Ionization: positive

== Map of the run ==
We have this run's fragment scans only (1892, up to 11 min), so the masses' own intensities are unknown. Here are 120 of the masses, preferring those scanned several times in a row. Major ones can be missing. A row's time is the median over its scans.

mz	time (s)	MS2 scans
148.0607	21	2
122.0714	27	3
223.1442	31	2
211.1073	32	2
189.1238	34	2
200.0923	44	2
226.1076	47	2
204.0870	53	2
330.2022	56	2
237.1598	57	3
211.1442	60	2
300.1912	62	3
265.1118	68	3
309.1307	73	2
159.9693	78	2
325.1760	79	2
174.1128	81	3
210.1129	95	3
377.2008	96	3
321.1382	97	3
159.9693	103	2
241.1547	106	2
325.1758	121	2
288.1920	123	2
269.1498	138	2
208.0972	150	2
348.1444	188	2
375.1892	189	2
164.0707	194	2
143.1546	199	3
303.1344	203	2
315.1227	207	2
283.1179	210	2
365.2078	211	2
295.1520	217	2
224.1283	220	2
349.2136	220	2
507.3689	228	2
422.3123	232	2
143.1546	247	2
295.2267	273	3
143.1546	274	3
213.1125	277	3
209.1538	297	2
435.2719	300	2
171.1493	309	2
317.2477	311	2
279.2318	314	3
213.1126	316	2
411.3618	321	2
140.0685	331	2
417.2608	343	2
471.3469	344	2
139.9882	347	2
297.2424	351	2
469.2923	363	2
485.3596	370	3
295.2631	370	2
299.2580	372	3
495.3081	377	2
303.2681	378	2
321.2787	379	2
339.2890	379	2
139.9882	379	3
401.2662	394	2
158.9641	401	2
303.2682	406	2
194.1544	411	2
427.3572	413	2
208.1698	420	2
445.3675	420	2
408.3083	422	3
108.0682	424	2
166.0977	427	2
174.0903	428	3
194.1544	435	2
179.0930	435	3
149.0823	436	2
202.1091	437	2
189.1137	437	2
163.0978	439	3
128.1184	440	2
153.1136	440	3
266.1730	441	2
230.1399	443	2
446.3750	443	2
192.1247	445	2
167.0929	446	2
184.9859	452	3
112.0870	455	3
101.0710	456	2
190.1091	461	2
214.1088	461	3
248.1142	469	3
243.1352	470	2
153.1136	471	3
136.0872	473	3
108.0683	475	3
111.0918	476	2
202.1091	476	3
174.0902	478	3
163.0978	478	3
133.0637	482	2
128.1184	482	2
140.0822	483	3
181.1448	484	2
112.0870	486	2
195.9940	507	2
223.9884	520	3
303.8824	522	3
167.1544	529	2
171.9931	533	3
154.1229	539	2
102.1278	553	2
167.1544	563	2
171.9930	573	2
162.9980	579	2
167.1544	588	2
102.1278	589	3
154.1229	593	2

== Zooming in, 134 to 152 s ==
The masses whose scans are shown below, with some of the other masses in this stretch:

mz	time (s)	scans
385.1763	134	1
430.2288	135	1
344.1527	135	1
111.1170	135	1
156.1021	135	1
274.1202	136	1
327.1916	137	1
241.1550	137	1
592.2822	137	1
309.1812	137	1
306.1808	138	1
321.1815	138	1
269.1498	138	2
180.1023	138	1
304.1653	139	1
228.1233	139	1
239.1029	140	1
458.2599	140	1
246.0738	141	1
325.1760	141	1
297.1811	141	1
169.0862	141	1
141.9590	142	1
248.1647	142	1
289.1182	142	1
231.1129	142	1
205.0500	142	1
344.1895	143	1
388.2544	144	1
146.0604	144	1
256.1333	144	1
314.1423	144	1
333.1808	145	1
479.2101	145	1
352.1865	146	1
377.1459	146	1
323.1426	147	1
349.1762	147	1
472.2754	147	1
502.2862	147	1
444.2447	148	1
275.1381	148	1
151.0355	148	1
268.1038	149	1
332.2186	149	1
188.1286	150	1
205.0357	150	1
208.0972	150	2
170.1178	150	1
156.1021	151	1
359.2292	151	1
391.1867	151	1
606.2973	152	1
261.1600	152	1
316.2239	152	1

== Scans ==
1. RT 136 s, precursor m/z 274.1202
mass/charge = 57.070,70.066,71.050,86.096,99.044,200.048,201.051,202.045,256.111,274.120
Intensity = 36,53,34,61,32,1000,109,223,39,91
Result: Best ion formula, uncertain: C13H21ClNO3+. (p = 0.65).
Peaks: 274.120: precursor; 200.048: C9H11ClNO2+; 86.096: C5H12N+; 70.066: C4H8N+
Candidates for C13H20ClNO3 [M+H]+, with the chance of each: CC(C)(C)NCC(O)c1cc(Cl)c(O)c(CO)c1 (0.09); CC(C)(C)NCC(O)c1ccc(O)c(CO)c1Cl (0.03); something else (0.88)

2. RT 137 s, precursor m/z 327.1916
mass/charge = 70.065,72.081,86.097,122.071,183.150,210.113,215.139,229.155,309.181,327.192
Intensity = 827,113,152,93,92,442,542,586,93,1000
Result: Likely formula C16H26N2O5 ([M+H]+, ion C16H27N2O5+). (p = 0.96). Class: Carboxylic acids and derivatives.
Peaks: 327.192: precursor; 309.181: C16H25N2O4+; 229.155: C11H21N2O3+; 215.139: C10H19N2O3+; 210.113: C11H16NO3+; 183.150: C10H19N2O+; 86.097: C5H12N+; 72.081: C4H10N+; 70.065: C4H8N+

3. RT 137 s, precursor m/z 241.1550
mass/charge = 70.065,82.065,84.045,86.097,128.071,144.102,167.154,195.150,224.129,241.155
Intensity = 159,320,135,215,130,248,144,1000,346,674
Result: Likely formula C12H20N2O3 ([M+H]+, ion C12H21N2O3+). (p = 0.84). Class: Carboxylic acids and derivatives.
Peaks: 241.155: precursor; 224.129: C12H18NO3+; 195.150: C11H19N2O+; 167.154: C10H19N2+; 144.102: C7H14NO2+; 128.071: C6H10NO2+; 86.097: C5H12N+; 84.045: C4H6NO+; 82.065: C5H8N+; 70.065: C4H8N+
Candidates for C12H20N2O3 [M+H]+, with the chance of each: CCC(C)C(NC(=O)C1CCC=CN1)C(=O)O (in silico) (0.12); C=C1CNC(C(=O)NC(C(=O)O)C(C)CC)C1 (in silico) (0.04); something else (0.84)

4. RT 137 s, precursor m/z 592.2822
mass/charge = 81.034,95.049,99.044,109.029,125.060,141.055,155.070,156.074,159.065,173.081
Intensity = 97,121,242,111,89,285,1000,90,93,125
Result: Likely formula C23H42O16 ([M+NH4]+, ion C23H46NO16+). (p = 0.96). Class: Organooxygen compounds.
Peaks: 173.081: C8H13O4+; 159.065: C7H11O4+; 155.070: C8H11O3+; 141.055: C7H9O3+; 125.060: C7H9O2+; 109.029: C6H5O2+; 99.044: C5H7O2+; 95.049: C6H7O+; 81.034: C5H5O+

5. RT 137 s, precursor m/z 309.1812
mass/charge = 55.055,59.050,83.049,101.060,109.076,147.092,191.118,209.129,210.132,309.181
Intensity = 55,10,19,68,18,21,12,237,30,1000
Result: Appears at about the same time as scan 2, and together they fit one molecule, C16H26N2O5, as [M+H]+ there and [M+H-H2O]+ here. So this ion is probably C16H25N2O4+.
Peaks: 309.181: precursor; 209.129: C11H17N2O2+; 191.118: C11H15N2O+; 147.092: C9H11N2+; 109.076: C6H9N2+; 101.060: C5H9O2+; 83.049: C5H7O+; 59.050: C3H7O+; 55.055: C4H7+
Candidates for C16H24N2O4 [M+H]+, with the chance of each: CC(=O)NC(C(=O)NC(CO)Cc1ccc(O)cc1)C(C)C (in silico) (0.15); something else (0.85)

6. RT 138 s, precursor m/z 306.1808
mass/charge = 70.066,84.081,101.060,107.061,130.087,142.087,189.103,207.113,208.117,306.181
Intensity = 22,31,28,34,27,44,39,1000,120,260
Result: Ranked ion formulas (unconfirmed): C16H24N3O3+ 0.10. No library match.

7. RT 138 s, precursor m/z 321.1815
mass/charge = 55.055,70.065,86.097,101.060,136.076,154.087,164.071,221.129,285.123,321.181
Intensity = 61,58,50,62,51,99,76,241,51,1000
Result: Low-mass fragments fit 154.087 C8H12NO2+, 136.076 C8H10NO+, 101.060 C5H9O2+, 86.097 C5H12N+, 70.065 C4H8N+, 55.055 C4H7+. Ranked ion formulas (unconfirmed): C17H25N2O4+ 0.14. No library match.

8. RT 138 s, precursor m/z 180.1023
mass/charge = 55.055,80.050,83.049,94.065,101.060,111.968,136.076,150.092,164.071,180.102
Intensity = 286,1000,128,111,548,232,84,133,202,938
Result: Composition C10H14NO2+; not identified further. (p = 0.99).
Peaks: 180.102: precursor; 164.071: C9H10NO2+; 150.092: C9H12NO+; 136.076: C8H10NO+; 101.060: C5H9O2+; 94.065: C6H8N+; 83.049: C5H7O+; 80.050: C5H6N+; 55.055: C4H7+
Candidates for C10H14NO2 [M]+, with the chance of each: carboxybutylpyridinium, O=C(O)CCCC[n+]1ccccc1 (0.16); something else (0.84)

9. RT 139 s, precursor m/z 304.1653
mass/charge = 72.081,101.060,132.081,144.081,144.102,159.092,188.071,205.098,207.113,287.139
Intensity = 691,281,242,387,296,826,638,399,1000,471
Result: [M+H]+ of C16H21N3O3; probably Val-trp, CC(C)C(N)C(=O)NC(Cc1c[nH]c2ccccc12)C(=O)O or a near isomer. (p = 0.71). Class: Carboxylic acids and derivatives.
Peaks: 287.139: C16H19N2O3+; 207.113: C11H15N2O2+; 205.098: C11H13N2O2+; 188.071: C11H10NO2+; 159.092: C10H11N2+; 144.102: C7H14NO2+; 144.081: C10H10N+; 132.081: C9H10N+; 101.060: C5H9O2+; 72.081: C4H10N+

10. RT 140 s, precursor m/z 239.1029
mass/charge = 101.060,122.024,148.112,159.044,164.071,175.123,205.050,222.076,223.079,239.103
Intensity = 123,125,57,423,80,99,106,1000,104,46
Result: Composition C11H15N2O4+; not identified further. (p = 0.98).
Peaks: 239.103: precursor; 222.076: C11H12NO4+; 164.071: C9H10NO2+; 159.044: C10H7O2+; 148.112: C10H14N+; 122.024: C6H4NO2+; 101.060: C5H9O2+

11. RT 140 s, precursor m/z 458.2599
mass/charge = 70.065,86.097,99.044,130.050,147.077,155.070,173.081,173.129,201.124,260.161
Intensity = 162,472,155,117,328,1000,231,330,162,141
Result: Low-mass fragments fit 173.129 C8H17N2O2+, 173.081 C8H13O4+, 155.070 C8H11O3+, 147.077 C5H11N2O3+, 130.050 C5H8NO3+, 99.044 C5H7O2+, 86.097 C5H12N+, 70.065 C4H8N+. Formula: undetermined. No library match.

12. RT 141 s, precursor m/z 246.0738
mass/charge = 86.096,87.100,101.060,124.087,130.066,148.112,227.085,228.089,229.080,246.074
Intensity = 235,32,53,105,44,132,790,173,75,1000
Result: Composition C11H13NNaO4+; not identified further. Another ion of the same compound would help confirm this.

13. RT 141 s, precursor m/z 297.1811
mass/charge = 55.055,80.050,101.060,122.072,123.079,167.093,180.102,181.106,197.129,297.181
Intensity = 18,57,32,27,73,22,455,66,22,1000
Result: Best ion formula, uncertain: C15H25N2O4+. A better scan would help confirm this. (p = 0.70).
Peaks: 297.181: precursor; 197.129: C10H17N2O2+; 180.102: C10H14NO2+; 101.060: C5H9O2+; 80.050: C5H6N+

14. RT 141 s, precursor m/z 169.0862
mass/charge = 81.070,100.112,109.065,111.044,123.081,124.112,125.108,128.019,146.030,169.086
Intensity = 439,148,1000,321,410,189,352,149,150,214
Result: Likely formula C9H12O3 ([M+H]+, ion C9H13O3+). (p = 0.79).
Peaks: 169.086: precursor; 123.081: C8H11O+; 111.044: C6H7O2+; 109.065: C7H9O+; 81.070: C6H9+
Candidates for C9H12O3 [M+H]+, with the chance of each: 3-methyl-2-(3-oxobutyl)-2H-furan-5-one, CC(=O)CCC1OC(=O)C=C1C (0.13); 3,5-dimethyl-5-(2-oxopropyl)furan-2-one, CC(=O)CC1(C)C=C(C)C(=O)O1 (0.05); CC(=O)CCC1=C(C)COC1=O (in silico) (0.04); something else (0.78)

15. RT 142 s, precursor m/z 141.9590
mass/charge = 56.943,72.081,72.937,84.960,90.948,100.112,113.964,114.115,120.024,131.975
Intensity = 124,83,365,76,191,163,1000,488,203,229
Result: Likely inorganic or metal-containing ion. (p = 0.80)

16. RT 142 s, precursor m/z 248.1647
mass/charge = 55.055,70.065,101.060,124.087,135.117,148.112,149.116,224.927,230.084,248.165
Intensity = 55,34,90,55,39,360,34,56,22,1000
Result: Composition C15H22NO2+; not identified further. (p = 0.99).
Peaks: 248.165: precursor; 148.112: C10H14N+; 135.117: C10H15+; 101.060: C5H9O2+; 70.065: C4H8N+; 55.055: C4H7+

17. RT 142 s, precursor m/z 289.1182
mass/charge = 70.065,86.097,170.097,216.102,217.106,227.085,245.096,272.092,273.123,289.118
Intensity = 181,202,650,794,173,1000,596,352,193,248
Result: Likely formula C15H16N2O4 ([M+H]+, ion C15H17N2O4+). (p = 0.96). Class: Harmala alkaloids.
Peaks: 289.118: precursor; 272.092: C15H14NO4+; 216.102: C13H14NO2+; 170.097: C12H12N+; 86.097: C5H12N+; 70.065: C4H8N+
Candidates for C15H16N2O4 [M+H]+, with the chance of each: O=C(O)CCC1NC(C(=O)O)Cc2c1[nH]c1ccccc21 (0.50); O=C(O)CCC1(C(=O)O)NCCc2c1[nH]c1ccccc21 (0.05); something else (0.45)

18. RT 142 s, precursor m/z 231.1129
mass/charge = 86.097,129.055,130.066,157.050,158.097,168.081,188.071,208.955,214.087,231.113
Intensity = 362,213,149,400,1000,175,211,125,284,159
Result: Likely formula C13H14N2O2 ([M+H]+, ion C13H15N2O2+). (p = 0.83).
Peaks: 231.113: precursor; 214.087: C13H12NO2+; 188.071: C11H10NO2+; 168.081: C12H10N+; 158.097: C11H12N+; 130.066: C9H8N+
Candidates for C13H14N2O2 [M+H]+, with the chance of each: Tetrahydroharman-3-carboxylic acid, CC1NC(C(=O)O)Cc2c1[nH]c1ccccc21 (0.43); something else (0.57)

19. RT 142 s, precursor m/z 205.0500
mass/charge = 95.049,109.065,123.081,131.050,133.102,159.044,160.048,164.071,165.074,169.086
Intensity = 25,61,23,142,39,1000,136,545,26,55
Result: Likely formula C11H8O4 ([M+H]+, ion C11H9O4+). (p = 0.81).
Peaks: 159.044: C10H7O2+; 131.050: C9H7O+
Candidates for C11H8O4 [M+H]+, with the chance of each: 2-(2-oxochromen-8-yl)acetic acid, O=C(O)Cc1cccc2ccc(=O)oc12 (0.50); something else (0.50)

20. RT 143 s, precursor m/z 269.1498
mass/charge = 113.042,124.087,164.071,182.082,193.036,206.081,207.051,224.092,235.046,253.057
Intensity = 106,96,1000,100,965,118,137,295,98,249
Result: Composition C13H21N2O4+; not identified further. A better scan would help confirm this. Much of the strong signal is not assigned to this ion.

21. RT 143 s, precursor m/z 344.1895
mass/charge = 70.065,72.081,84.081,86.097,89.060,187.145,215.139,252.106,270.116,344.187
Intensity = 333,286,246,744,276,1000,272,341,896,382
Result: Low-mass fragments fit 89.060 C4H9O2+, 86.097 C5H12N+, 84.081 C5H10N+, 72.081 C4H10N+, 70.065 C4H8N+. Formula: undetermined. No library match.

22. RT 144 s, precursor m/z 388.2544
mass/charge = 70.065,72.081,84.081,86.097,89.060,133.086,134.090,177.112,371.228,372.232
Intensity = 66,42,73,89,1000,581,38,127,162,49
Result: Likely Octaethylene glycol, OCCOCCOCCOCCOCCOCCOCCOCCO (C16H34O9, [M+NH4]+). (p = 0.89). Class: Organooxygen compounds.
Peaks: 371.228: C16H35O9+; 177.112: C8H17O4+; 133.086: C6H13O3+; 89.060: C4H9O2+
Candidates for C16H34O9 [M+NH4]+, with the chance of each: Octaethylene glycol, OCCOCCOCCOCCOCCOCCOCCOCCO (0.89); something else (0.11)

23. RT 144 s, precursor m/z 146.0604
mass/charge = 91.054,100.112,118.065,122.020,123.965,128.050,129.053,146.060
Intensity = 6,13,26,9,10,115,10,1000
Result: Composition C9H8NO+; not identified further. (p = 1.00).
Peaks: 146.060: precursor; 128.050: C9H6N+; 118.065: C8H8N+; 91.054: C7H7+

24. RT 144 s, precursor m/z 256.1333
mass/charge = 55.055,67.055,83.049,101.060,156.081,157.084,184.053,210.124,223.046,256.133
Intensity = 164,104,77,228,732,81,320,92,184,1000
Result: Likely formula C16H17NO2 ([M+H]+, ion C16H18NO2+). (p = 0.82).
Peaks: 256.133: precursor; 184.053: C12H8O2+•; 156.081: C11H10N+; 101.060: C5H9O2+; 83.049: C5H7O+; 67.055: C5H7+; 55.055: C4H7+

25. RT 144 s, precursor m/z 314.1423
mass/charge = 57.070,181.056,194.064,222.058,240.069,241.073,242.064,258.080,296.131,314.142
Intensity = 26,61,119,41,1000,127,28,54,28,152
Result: Likely formula C15H23NO4S ([M+H]+, ion C15H24NO4S+). (p = 0.90).
Peaks: 314.142: precursor; 258.080: C11H16NO4S+; 240.069: C11H14NO3S+; 194.064: C10H12NOS+

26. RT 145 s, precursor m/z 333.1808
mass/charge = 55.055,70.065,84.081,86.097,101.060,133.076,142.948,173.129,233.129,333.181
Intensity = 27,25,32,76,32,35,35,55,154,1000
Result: Likely formula C18H24N2O4 ([M+H]+, ion C18H25N2O4+). A better scan would help confirm this. (p = 0.78).
Peaks: 333.181: precursor; 233.129: C13H17N2O2+; 173.129: C8H17N2O2+; 133.076: C8H9N2+; 101.060: C5H9O2+; 86.097: C5H12N+; 84.081: C5H10N+; 70.065: C4H8N+; 55.055: C4H7+

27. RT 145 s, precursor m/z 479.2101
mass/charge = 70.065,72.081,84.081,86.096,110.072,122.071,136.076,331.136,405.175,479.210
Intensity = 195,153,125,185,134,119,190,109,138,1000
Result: Low-mass fragments fit 136.076 C8H10NO+, 122.071 C6H8N3+, 110.072 C5H8N3+, 86.096 C5H12N+, 84.081 C5H10N+, 72.081 C4H10N+, 70.065 C4H8N+. Formula: undetermined. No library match.

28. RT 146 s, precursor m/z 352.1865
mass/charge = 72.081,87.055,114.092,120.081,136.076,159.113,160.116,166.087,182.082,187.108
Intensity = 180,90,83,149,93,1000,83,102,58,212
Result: [M+H]+ of C17H25N3O5; a weak lead is Val-Ser-Phe, CC(C)C(N)C(=O)NC(CO)C(=O)NC(Cc1ccccc1)C(=O)O or something close to it. (p = 0.67). Class: Polypeptides.
Peaks: 187.108: C8H15N2O3+; 182.082: C9H12NO3+; 166.087: C9H12NO2+; 159.113: C7H15N2O2+; 136.076: C8H10NO+; 120.081: C8H10N+; 114.092: C6H12NO+; 87.055: C3H7N2O+; 72.081: C4H10N+

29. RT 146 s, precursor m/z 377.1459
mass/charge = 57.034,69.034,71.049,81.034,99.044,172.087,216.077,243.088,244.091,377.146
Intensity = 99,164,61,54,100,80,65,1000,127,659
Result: Comes out with scan 26, and together they fit one molecule, C18H24N2O4, as [M+H]+ there and [M+2Na-H]+ here. Without that clue: Riboflavin, C17H20N4O6, [M+H]+, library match (level 2). SMILES C(C(O)C(O)C(O)CO)n1c2nc(=O)nc(O)c-2nc2cc(C)c(C)cc21.
Peaks: 377.146: precursor; 243.088: C12H11N4O2+; 216.077: C11H10N3O2+; 172.087: C10H10N3+; 99.044: C5H7O2+; 81.034: C5H5O+; 71.049: C4H7O+; 69.034: C4H5O+; 57.034: C3H5O+

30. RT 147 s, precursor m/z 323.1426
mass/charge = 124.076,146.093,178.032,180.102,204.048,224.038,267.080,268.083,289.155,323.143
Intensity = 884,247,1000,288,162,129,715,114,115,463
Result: Losses from the precursor: H2S to 289.155, C4H8 to 267.080. Ranked ion formulas (unconfirmed): C16H23N2O3S+ 0.56. If right, neutral C16H22N2O3S, [M+H]+. Under C16H23N2O3S+: fragments: 289.155 C16H21N2O3+, 267.080 C12H15N2O3S+, 224.038 C10H10NO3S+, 204.048 C11H10NOS+, 180.102 C10H14NO2+, 178.032 C9H8NOS+, 124.076 C7H10NO+. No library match.

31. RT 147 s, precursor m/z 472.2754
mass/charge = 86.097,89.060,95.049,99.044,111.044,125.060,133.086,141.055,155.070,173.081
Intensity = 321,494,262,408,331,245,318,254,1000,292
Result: Composition C20H42NO11+; not identified further. (p = 0.97).
Peaks: 173.081: C8H13O4+; 155.070: C8H11O3+; 141.055: C7H9O3+; 133.086: C6H13O3+; 125.060: C7H9O2+; 111.044: C6H7O2+; 99.044: C5H7O2+; 95.049: C6H7O+; 89.060: C4H9O2+

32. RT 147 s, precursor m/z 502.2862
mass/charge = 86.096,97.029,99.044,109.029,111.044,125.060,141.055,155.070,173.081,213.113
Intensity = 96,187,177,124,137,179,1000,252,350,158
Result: Likely formula C21H40O12 ([M+NH4]+, ion C21H44NO12+). (p = 0.86).
Peaks: 213.113: C11H17O4+; 173.081: C8H13O4+; 155.070: C8H11O3+; 141.055: C7H9O3+; 125.060: C7H9O2+; 111.044: C6H7O2+; 109.029: C6H5O2+; 99.044: C5H7O2+; 97.029: C5H5O2+

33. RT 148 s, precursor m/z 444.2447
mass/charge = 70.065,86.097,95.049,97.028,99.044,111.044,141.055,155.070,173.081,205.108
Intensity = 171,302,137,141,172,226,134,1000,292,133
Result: Composition C18H38NO11+; not identified further. (p = 0.95). Class: Organooxygen compounds.
Peaks: 205.108: C9H17O5+; 173.081: C8H13O4+; 155.070: C8H11O3+; 141.055: C7H9O3+; 111.044: C6H7O2+; 99.044: C5H7O2+; 97.028: C5H5O2+; 95.049: C6H7O+

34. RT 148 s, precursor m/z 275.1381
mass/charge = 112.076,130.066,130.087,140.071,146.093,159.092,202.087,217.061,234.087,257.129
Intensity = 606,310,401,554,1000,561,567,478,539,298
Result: Likely formula C15H18N2O3 ([M+H]+, ion C15H19N2O3+). A better scan would help confirm this. (p = 0.85).
Peaks: 257.129: C15H17N2O2+; 217.061: C11H9N2O3+; 202.087: C12H12NO2+; 159.092: C10H11N2+; 140.071: C7H10NO2+; 130.087: C6H12NO2+; 130.066: C9H8N+; 112.076: C6H10NO+

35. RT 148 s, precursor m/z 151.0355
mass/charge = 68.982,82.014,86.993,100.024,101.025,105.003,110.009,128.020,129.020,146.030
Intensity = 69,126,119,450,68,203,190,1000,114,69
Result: Probably not a sample metabolite as such: magnesium adduct ion, MgC5H7N2O2+. (p = 0.79)

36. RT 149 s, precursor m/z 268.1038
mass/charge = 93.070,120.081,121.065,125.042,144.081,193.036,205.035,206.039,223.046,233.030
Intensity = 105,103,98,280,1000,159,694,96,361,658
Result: Best ion formula, uncertain: C10H14N5O4+. (p = 0.68).
Peaks: 223.046: C8H7N4O4+; 205.035: C8H5N4O3+; 193.036: C7H5N4O3+; 120.081: C8H10N+; 93.070: C7H9+

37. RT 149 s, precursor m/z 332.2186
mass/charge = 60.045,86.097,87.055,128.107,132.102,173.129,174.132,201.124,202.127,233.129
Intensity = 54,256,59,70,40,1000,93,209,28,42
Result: Likely formula C15H29N3O5 ([M+H]+, ion C15H30N3O5+). (p = 0.99). Class: Carboxylic acids and derivatives.
Peaks: 233.129: C13H17N2O2+; 201.124: C9H17N2O3+; 173.129: C8H17N2O2+; 132.102: C6H14NO2+; 128.107: C7H14NO+; 87.055: C3H7N2O+; 86.097: C5H12N+; 60.045: C2H6NO+
Candidates for C15H29N3O5 [M+H]+, with the chance of each: Ser-Ile-Ile, CCC(C)C(NC(=O)C(NC(=O)C(N)CO)C(C)CC)C(=O)O (0.16); Ser-Ile-Leu, CCC(C)C(NC(=O)C(N)CO)C(=O)NC(CC(C)C)C(=O)O (0.10); Ser-Leu-Leu, CC(C)CC(NC(=O)C(CC(C)C)NC(=O)C(N)CO)C(=O)O (0.04); Ser-Leu-Ile, CCC(C)C(NC(=O)C(CC(C)C)NC(=O)C(N)CO)C(=O)O (0.04); something else (0.66)

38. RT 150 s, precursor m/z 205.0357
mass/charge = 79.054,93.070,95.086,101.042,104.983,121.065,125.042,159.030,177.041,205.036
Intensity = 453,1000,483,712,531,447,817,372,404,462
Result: Losses from the precursor: CO to 177.041, CH2O2 to 159.030. Ranked ion formulas (unconfirmed): C8H13O2S2+ 0.57. Under C8H13O2S2+: peaks explained: 177.041 C7H13OS2+, 159.030 C7H11S2+, 125.042 C7H9S+, 121.065 C8H9O+, 104.983 C3H5S2+, 101.042 C5H9S+, 95.086 C7H11+, 93.070 C7H9+, 79.054 C6H7+. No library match.

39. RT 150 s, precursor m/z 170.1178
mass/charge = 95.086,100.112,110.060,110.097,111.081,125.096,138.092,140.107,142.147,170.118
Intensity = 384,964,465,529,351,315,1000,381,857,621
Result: Likely formula C9H15NO2 ([M+H]+, ion C9H16NO2+). (p = 0.81).
Peaks: 170.118: precursor; 140.107: C8H14NO+; 138.092: C8H12NO+; 125.096: C8H13O+; 111.081: C7H11O+; 110.097: C7H12N+; 110.060: C6H8NO+; 100.112: C6H14N+; 95.086: C7H11+

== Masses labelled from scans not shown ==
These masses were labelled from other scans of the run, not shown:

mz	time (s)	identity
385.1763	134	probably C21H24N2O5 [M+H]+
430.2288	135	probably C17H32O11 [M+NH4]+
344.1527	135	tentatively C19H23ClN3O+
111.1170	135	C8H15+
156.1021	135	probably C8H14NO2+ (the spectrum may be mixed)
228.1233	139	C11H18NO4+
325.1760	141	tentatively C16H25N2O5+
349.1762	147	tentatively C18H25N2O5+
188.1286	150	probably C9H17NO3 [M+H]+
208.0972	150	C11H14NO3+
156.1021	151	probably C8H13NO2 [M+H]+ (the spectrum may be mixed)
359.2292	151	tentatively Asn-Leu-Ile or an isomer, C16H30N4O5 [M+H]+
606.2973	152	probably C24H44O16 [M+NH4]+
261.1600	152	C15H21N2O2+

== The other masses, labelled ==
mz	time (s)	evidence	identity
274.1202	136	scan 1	tentatively C13H21ClNO3+
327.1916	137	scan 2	probably C16H26N2O5 [M+H]+
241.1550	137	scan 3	probably C12H20N2O3 [M+H]+
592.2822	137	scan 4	probably C23H42O16 [M+NH4]+
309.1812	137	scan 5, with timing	probably [M+H-H2O]+ of the molecule that gives 327.1916 (C16H26N2O5)
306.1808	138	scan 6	not assigned
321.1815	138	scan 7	not assigned
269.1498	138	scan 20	probably C13H21N2O4+ (the spectrum may be mixed)
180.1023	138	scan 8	C10H14NO2+
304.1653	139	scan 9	likely Val-trp or an isomer, C16H21N3O3 [M+H]+
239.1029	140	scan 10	C11H15N2O4+
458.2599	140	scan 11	not assigned
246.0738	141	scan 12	probably C11H13NNaO4+
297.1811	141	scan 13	tentatively C15H25N2O4+
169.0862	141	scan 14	probably C9H12O3 [M+H]+
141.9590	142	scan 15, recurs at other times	probably an inorganic or metal-containing ion (perhaps background, or a peak's tail)
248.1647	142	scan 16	C15H22NO2+
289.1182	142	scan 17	probably C15H16N2O4 [M+H]+
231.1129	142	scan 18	probably C13H14N2O2 [M+H]+
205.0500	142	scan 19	probably C11H8O4 [M+H]+
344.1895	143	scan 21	not assigned
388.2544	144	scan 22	likely Octaethylene glycol, C16H34O9 [M+NH4]+, usually a lab contaminant
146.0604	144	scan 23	C9H8NO+
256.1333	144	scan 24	probably C16H17NO2 [M+H]+
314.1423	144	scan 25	probably C15H23NO4S [M+H]+
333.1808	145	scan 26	probably C18H24N2O4 [M+H]+
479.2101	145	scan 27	not assigned
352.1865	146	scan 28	tentatively Val-Ser-Phe or an isomer, C17H25N3O5 [M+H]+
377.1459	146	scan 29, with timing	putatively Riboflavin, C17H20N4O6 [M+H]+, though it may just be [M+2Na-H]+ of the molecule that gives 333.1808 (C18H24N2O4)
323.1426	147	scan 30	not assigned
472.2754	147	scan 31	C20H42NO11+
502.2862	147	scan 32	probably C21H40O12 [M+NH4]+
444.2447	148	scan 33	C18H38NO11+
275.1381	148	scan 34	probably C15H18N2O3 [M+H]+
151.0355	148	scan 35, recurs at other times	probably a magnesium adduct ion (perhaps background, or a peak's tail)
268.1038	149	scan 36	tentatively C10H14N5O4+
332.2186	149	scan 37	probably C15H29N3O5 [M+H]+
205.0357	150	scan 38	not assigned
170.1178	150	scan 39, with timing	probably [M+H-H2O]+ of the molecule that gives 188.1286 (C9H17NO3)
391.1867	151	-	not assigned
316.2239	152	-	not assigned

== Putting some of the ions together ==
- At 137 s, 2 masses probably come from one molecule, C16H26N2O5: 327.1916 [M+H]+ and 309.1812 [M+H-H2O]+.
- At 150 s, 2 masses probably come from one molecule, C9H17NO3: 188.1286 [M+H]+ and 170.1178 [M+H-H2O]+.